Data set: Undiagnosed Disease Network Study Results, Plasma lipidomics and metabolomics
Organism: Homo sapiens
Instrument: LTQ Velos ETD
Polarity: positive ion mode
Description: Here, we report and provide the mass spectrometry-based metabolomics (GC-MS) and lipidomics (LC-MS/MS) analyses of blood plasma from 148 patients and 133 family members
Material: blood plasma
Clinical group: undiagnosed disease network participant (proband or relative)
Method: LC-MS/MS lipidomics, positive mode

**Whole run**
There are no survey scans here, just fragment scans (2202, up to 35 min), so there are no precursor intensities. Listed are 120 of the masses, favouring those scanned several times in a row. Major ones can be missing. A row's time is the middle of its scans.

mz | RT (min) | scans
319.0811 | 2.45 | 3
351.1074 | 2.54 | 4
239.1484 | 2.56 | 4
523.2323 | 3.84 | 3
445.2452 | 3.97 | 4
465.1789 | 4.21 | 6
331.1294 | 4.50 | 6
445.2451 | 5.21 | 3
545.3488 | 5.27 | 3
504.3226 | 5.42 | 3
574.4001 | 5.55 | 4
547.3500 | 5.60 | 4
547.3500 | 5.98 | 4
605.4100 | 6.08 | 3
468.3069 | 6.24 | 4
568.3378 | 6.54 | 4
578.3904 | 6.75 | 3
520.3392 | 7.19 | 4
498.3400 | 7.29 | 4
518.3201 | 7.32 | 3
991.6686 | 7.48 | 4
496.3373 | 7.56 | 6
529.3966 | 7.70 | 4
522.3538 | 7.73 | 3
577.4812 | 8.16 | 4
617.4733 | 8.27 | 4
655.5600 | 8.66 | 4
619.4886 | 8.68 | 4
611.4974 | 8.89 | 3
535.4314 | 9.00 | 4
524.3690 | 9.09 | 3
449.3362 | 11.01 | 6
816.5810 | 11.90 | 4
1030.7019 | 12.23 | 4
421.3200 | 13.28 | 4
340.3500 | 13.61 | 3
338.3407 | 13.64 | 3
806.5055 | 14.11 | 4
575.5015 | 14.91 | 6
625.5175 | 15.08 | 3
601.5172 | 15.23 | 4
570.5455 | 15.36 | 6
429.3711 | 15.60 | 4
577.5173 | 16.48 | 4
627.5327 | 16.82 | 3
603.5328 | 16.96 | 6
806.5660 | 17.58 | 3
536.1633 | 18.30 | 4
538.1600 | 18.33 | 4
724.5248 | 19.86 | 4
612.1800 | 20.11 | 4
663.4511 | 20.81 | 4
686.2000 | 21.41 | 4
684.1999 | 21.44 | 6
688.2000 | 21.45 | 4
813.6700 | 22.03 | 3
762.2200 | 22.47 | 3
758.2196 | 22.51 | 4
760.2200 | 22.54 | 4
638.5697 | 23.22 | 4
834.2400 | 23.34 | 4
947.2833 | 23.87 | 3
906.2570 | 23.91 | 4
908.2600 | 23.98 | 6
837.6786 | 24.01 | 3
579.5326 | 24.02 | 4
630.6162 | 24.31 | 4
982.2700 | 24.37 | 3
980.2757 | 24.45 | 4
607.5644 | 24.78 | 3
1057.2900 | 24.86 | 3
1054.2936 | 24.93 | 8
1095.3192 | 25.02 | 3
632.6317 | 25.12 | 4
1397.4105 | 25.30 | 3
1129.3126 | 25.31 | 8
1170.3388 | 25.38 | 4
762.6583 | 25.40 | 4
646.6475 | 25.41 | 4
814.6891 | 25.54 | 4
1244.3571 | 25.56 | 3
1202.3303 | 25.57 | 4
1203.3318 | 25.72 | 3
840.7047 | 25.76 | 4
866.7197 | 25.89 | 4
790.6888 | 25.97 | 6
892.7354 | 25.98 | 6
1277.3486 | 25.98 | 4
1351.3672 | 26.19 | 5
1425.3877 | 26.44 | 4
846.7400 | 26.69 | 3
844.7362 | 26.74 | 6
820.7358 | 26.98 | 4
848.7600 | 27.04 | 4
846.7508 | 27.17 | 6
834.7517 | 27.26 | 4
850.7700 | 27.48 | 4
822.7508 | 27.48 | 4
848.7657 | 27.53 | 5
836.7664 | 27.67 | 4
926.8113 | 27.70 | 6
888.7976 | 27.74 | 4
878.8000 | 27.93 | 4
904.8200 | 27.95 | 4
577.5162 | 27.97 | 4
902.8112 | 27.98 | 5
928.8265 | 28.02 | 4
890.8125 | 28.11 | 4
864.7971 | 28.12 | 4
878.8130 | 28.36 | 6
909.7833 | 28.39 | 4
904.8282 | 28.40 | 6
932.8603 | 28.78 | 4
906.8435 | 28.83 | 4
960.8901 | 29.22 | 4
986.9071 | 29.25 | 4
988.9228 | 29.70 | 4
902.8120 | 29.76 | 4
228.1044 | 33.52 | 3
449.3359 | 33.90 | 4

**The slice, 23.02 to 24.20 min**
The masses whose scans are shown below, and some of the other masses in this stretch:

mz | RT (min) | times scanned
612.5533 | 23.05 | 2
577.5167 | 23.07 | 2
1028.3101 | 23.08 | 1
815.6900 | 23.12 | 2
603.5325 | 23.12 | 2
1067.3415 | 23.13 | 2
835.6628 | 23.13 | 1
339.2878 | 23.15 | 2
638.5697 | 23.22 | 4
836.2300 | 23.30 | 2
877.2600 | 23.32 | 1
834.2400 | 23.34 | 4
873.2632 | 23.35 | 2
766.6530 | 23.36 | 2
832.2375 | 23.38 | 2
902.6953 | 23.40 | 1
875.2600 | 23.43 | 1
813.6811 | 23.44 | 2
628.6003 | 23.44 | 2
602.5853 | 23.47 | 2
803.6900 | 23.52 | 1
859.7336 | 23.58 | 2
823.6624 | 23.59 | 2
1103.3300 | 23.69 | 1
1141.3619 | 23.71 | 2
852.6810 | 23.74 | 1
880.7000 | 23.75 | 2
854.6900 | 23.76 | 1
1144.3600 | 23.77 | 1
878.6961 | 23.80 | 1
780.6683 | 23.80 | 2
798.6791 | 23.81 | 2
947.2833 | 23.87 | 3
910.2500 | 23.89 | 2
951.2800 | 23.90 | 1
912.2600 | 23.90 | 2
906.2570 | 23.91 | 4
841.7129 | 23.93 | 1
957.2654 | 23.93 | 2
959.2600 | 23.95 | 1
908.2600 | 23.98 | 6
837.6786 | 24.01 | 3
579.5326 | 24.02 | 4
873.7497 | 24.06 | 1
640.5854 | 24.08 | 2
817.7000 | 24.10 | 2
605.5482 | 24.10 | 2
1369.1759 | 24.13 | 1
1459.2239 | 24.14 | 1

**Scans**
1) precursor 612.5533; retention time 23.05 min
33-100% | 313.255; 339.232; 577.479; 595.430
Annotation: Tentative composition C37H74NO5+. Much of the strong signal is not assigned to this ion.

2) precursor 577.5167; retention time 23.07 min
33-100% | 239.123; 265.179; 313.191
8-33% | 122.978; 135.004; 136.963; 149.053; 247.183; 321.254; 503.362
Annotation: The ion is C37H69O4+. A better scan would help confirm this.

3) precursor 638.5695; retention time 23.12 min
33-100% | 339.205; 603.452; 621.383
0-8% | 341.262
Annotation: The ion is C39H76NO5+. A better scan would help confirm this. Much of the strong signal is not assigned to this ion.

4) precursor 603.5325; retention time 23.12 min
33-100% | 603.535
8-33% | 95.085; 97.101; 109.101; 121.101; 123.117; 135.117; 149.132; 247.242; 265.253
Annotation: The ion is C39H71O4+. Likely class: Glycerolipids.
Annotated peaks: 95.085 = C7H11+; 97.101 = C7H13+; 109.101 = C8H13+; 121.101 = C9H13+; 123.117 = C9H15+; 135.117 = C10H15+; 149.132 = C11H17+; 247.242 = C18H31+; 265.253 = C18H33O+; 603.535 = precursor

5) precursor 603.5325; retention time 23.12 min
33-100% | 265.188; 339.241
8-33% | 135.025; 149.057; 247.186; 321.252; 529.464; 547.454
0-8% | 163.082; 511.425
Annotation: The ion is C39H71O4+. A better scan would help confirm this. Much of the strong signal is not assigned to this ion.

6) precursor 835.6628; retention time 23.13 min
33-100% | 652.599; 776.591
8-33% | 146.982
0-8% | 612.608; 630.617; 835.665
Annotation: Lipid SM 42:2;O2 (C47H93N2O6P, [M+Na]+); chains and positions are not fixed.
Annotated peaks: 146.982 = C2H5NaO4P+; 776.591 = C44H84NNaO6P+ loss of C3H9N; 835.665 = precursor

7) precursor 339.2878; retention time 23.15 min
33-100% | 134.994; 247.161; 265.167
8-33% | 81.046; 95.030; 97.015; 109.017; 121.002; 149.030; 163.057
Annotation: The ion is C21H39O3+. A better scan would help confirm this. Much of the strong signal is not assigned to this ion.

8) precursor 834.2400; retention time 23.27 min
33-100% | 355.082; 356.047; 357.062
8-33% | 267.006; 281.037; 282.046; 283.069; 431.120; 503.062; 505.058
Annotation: Reads as siloxane background ion. A better scan would help confirm this.

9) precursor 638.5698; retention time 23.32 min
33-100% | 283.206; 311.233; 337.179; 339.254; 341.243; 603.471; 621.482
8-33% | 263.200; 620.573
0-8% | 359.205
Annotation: Tentative composition C39H76NO5+. A better scan would help confirm this. Much of the strong signal is not assigned to this ion.

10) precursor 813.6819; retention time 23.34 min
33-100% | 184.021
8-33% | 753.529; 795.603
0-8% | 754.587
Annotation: Tentative composition C47H94N2O6P+. A better scan would help confirm this. Much of the strong signal is not assigned to this ion.

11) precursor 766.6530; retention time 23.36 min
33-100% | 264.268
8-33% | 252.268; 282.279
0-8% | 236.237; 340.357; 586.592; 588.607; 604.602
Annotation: C46H88NO7+; most likely C46H89NO8 as [M+H-H2O]+. No structure assigned. Likely class: Sphingolipids.
Annotated peaks: 236.237 = C16H30N+; 252.268 = C17H34N+; 264.268 = C18H34N+; 282.279 = C18H36NO+; 588.607 = C40H78NO+; 604.602 = C40H78NO2+

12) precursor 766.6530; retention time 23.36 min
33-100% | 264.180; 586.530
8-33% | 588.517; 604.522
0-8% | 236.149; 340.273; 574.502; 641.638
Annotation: C46H88NO7+; most likely C46H89NO8 as [M+H-H2O]+. No structure assigned. A better scan would help confirm this.
Annotated peaks: 264.180 = C12H26NO5+; 574.502 = C33H68NO6+; 586.530 = C39H70O3+•; 588.517 = C34H70NO6+

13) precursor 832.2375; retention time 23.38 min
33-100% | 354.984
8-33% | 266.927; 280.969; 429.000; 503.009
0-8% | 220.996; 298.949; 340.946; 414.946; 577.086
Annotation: Reads as siloxane background ion. A better scan would help confirm this.

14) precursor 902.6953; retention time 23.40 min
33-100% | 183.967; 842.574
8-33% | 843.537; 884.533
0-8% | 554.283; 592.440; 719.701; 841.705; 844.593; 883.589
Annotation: Tentative composition C54H97NO7P+. A better scan would help confirm this. Much of the strong signal is not assigned to this ion.

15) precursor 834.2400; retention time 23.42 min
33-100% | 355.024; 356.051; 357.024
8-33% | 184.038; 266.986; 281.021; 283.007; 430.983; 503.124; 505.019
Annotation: Reads as siloxane background ion. A better scan would help confirm this.

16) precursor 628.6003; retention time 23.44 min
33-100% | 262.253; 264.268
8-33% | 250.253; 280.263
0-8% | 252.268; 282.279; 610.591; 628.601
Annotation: Lipid: Cer 42:3;O2 (C42H79NO3, [M+H-H2O]+).
Annotated peaks: 250.253 = C17H32N+; 252.268 = C17H34N+; 262.253 = C18H32N+; 264.268 = C18H34N+; 280.263 = C18H34NO+; 282.279 = C18H36NO+; 628.601 = precursor

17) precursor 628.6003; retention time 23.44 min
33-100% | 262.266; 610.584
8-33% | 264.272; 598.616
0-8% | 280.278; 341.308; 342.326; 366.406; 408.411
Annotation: The ion is C42H78NO2+. A better scan would help confirm this.

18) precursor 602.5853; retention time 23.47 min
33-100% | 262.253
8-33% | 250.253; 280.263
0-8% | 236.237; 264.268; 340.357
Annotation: The ion is C40H76NO2+. Likely class: Fatty Acyls.
Annotated peaks: 250.253 = C17H32N+; 262.253 = C18H32N+; 280.263 = C18H34NO+

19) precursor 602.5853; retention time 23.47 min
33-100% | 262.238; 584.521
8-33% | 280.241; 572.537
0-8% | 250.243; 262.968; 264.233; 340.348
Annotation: The ion is C40H76NO2+. A better scan would help confirm this. Much of the strong signal is not assigned to this ion.

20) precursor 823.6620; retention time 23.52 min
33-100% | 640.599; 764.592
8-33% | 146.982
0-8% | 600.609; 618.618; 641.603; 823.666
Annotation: C46H93N2NaO6P+; most likely C46H93N2O6P as [M+Na]+. No structure assigned. Likely class: Sphingolipids.
Annotated peaks: 146.982 = C2H5NaO4P+; 764.592 = C43H84NNaO6P+ loss of C3H9N; 823.666 = precursor

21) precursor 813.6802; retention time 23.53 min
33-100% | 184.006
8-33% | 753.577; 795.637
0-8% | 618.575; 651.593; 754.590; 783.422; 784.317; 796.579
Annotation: Likely the lipid SM 42:2;O2 (C47H93N2O6P, [M+H]+). A better scan would help confirm this.

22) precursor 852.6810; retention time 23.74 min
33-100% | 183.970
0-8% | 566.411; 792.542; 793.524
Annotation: Tentative composition C50H95NO7P+. A better scan would help confirm this. Much of the strong signal is not assigned to this ion.

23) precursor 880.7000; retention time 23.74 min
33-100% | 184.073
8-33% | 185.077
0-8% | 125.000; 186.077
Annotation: Tentatively the lipid PC O-44:5 (C52H96NO7P, [M+H]+). What was isolated is the M+2 isotope of that ion.

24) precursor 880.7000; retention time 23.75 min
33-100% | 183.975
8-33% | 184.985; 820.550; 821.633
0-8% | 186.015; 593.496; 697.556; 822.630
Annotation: Tentatively the lipid PC 44:3 (C52H98NO8P, [M+H-H2O]+). What was isolated is the M+2 isotope of that ion.

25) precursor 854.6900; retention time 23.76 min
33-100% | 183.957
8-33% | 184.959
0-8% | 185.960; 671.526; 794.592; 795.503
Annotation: Tentative composition C50H95NO7P+. What was isolated is the M+2 isotope of that ion.

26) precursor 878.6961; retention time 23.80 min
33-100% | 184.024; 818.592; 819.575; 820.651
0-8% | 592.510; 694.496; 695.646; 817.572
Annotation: Tentative composition C52H97NO7P+. A better scan would help confirm this.

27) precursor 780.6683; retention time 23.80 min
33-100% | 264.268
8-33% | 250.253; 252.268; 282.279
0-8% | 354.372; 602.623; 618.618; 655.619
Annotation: C47H90NO7+; most likely C47H91NO8 as [M+H-H2O]+. No structure assigned. Likely class: Sphingolipids.
Annotated peaks: 250.253 = C17H32N+; 252.268 = C17H34N+; 264.268 = C18H34N+; 282.279 = C18H36NO+; 602.623 = C41H80NO+

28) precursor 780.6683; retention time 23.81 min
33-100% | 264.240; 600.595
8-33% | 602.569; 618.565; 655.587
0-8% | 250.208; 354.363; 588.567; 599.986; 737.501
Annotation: C47H90NO7+; most likely C47H91NO8 as [M+H-H2O]+. No structure assigned. Likely class: Sphingolipids. A better scan would help confirm this.
Annotated peaks: 600.595 = C37H78NO4+; 602.569 = C36H76NO5+; 618.565 = C36H76NO6+; 655.587 = C40H79O6+

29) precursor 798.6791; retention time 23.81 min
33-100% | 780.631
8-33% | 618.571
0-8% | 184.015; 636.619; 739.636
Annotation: The ion is C47H92NO8+. A better scan would help confirm this.

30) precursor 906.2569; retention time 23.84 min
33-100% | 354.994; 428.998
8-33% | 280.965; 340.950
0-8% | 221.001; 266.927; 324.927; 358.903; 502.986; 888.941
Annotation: Reads as siloxane background ion. A better scan would help confirm this.

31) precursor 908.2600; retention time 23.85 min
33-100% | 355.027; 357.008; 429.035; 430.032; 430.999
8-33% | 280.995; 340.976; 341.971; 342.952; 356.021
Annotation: Reads as siloxane background ion. A better scan would help confirm this.

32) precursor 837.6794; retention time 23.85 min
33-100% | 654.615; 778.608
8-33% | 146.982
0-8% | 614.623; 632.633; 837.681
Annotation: Likely the lipid SM 42:1;O2 (C47H95N2O6P, [M+Na]+).
Annotated peaks: 146.982 = C2H5NaO4P+; 778.608 = C44H86NNaO6P+ loss of C3H9N; 837.681 = precursor

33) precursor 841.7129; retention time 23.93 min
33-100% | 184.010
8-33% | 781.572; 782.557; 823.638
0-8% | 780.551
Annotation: Tentative composition C49H98N2O6P+. A better scan would help confirm this.

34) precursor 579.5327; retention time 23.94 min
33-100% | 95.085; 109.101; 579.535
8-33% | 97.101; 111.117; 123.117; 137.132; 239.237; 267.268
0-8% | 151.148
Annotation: Tentative composition C37H71O4+.
Annotated peaks: 95.085 = C7H11+; 97.101 = C7H13+; 109.101 = C8H13+; 111.117 = C8H15+; 123.117 = C9H15+; 137.132 = C10H17+; 151.148 = C11H19+; 239.237 = C16H31O+; 267.268 = C18H35O+; 579.535 = precursor

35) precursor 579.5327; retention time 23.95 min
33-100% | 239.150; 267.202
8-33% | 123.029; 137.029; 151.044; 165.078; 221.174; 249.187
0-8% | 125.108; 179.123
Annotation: The ion is C37H71O4+. A better scan would help confirm this.

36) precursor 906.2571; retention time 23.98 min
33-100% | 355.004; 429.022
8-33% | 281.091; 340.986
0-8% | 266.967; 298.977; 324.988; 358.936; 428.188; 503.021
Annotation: Reads as siloxane background ion. A better scan would help confirm this.

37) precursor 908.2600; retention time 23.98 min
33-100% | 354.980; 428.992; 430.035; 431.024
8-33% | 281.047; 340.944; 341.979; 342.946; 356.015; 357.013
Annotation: Reads as siloxane background ion. A better scan would help confirm this.

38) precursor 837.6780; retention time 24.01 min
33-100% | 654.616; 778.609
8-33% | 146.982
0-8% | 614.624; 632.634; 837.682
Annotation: Likely the lipid SM 42:1;O2 (C47H95N2O6P, [M+Na]+).
Annotated peaks: 146.982 = C2H5NaO4P+; 778.609 = C44H86NNaO6P+ loss of C3H9N; 837.682 = precursor

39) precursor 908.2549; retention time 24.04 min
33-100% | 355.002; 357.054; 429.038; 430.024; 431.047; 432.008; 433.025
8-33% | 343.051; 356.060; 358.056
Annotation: Reads as siloxane background ion. A better scan would help confirm this.

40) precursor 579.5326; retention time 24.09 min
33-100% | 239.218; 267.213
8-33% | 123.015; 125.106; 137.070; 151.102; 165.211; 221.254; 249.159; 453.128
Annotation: The ion is C37H71O4+. A better scan would help confirm this.

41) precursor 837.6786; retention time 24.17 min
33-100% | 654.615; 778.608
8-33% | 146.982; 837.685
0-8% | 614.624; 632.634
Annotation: Likely the lipid SM 42:1;O2 (C47H95N2O6P, [M+Na]+).
Annotated peaks: 146.982 = C2H5NaO4P+; 778.608 = C44H86NNaO6P+ loss of C3H9N; 837.685 = precursor

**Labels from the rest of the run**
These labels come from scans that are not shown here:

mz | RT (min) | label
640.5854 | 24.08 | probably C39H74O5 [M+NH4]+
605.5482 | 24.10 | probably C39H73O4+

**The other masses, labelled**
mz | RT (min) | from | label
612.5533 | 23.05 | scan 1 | tentatively C37H74NO5+ (the spectrum may be mixed)
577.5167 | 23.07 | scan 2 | probably C37H69O4+
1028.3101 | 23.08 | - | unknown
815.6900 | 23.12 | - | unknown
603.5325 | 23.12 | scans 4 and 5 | C39H71O4+
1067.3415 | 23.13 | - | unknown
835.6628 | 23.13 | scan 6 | SM 42:2;O2, C47H93N2O6P [M+Na]+
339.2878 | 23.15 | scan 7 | probably C21H39O3+ (the spectrum may be mixed)
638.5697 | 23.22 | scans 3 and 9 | probably C39H76NO5+ (the spectrum may be mixed)
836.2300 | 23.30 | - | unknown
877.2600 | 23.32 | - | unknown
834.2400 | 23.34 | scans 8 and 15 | probably a siloxane background ion
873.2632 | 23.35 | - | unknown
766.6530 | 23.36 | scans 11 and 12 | probably C46H89NO8 [M+H-H2O]+
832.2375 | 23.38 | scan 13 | probably a siloxane background ion
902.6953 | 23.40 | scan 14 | tentatively C54H97NO7P+ (the spectrum may be mixed)
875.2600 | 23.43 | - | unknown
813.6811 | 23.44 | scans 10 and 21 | likely SM 42:2;O2, C47H93N2O6P [M+H]+
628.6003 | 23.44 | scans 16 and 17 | Cer 42:3;O2, C42H79NO3 [M+H-H2O]+
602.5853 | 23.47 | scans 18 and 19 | C40H76NO2+
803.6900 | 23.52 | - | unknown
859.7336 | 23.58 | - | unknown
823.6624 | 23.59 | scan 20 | probably C46H93N2O6P [M+Na]+
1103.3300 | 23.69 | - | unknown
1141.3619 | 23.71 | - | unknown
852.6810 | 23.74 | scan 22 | tentatively C50H95NO7P+ (the spectrum may be mixed)
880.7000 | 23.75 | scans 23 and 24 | perhaps an isotope peak of C52H97NO7P+
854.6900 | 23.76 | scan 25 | perhaps an isotope peak of C50H95NO7P+
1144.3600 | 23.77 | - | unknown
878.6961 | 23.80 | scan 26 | tentatively C52H97NO7P+
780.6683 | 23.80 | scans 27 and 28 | probably C47H91NO8 [M+H-H2O]+
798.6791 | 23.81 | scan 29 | probably C47H92NO8+
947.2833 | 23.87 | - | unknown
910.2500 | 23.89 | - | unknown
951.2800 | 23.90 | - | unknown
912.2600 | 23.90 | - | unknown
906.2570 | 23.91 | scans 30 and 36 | probably a siloxane background ion
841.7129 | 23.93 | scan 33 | tentatively C49H98N2O6P+
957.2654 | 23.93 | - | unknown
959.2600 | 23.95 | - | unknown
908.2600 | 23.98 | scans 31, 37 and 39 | probably a siloxane background ion
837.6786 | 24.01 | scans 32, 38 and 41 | likely SM 42:1;O2, C47H95N2O6P [M+Na]+
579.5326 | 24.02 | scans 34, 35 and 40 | tentatively C37H71O4+
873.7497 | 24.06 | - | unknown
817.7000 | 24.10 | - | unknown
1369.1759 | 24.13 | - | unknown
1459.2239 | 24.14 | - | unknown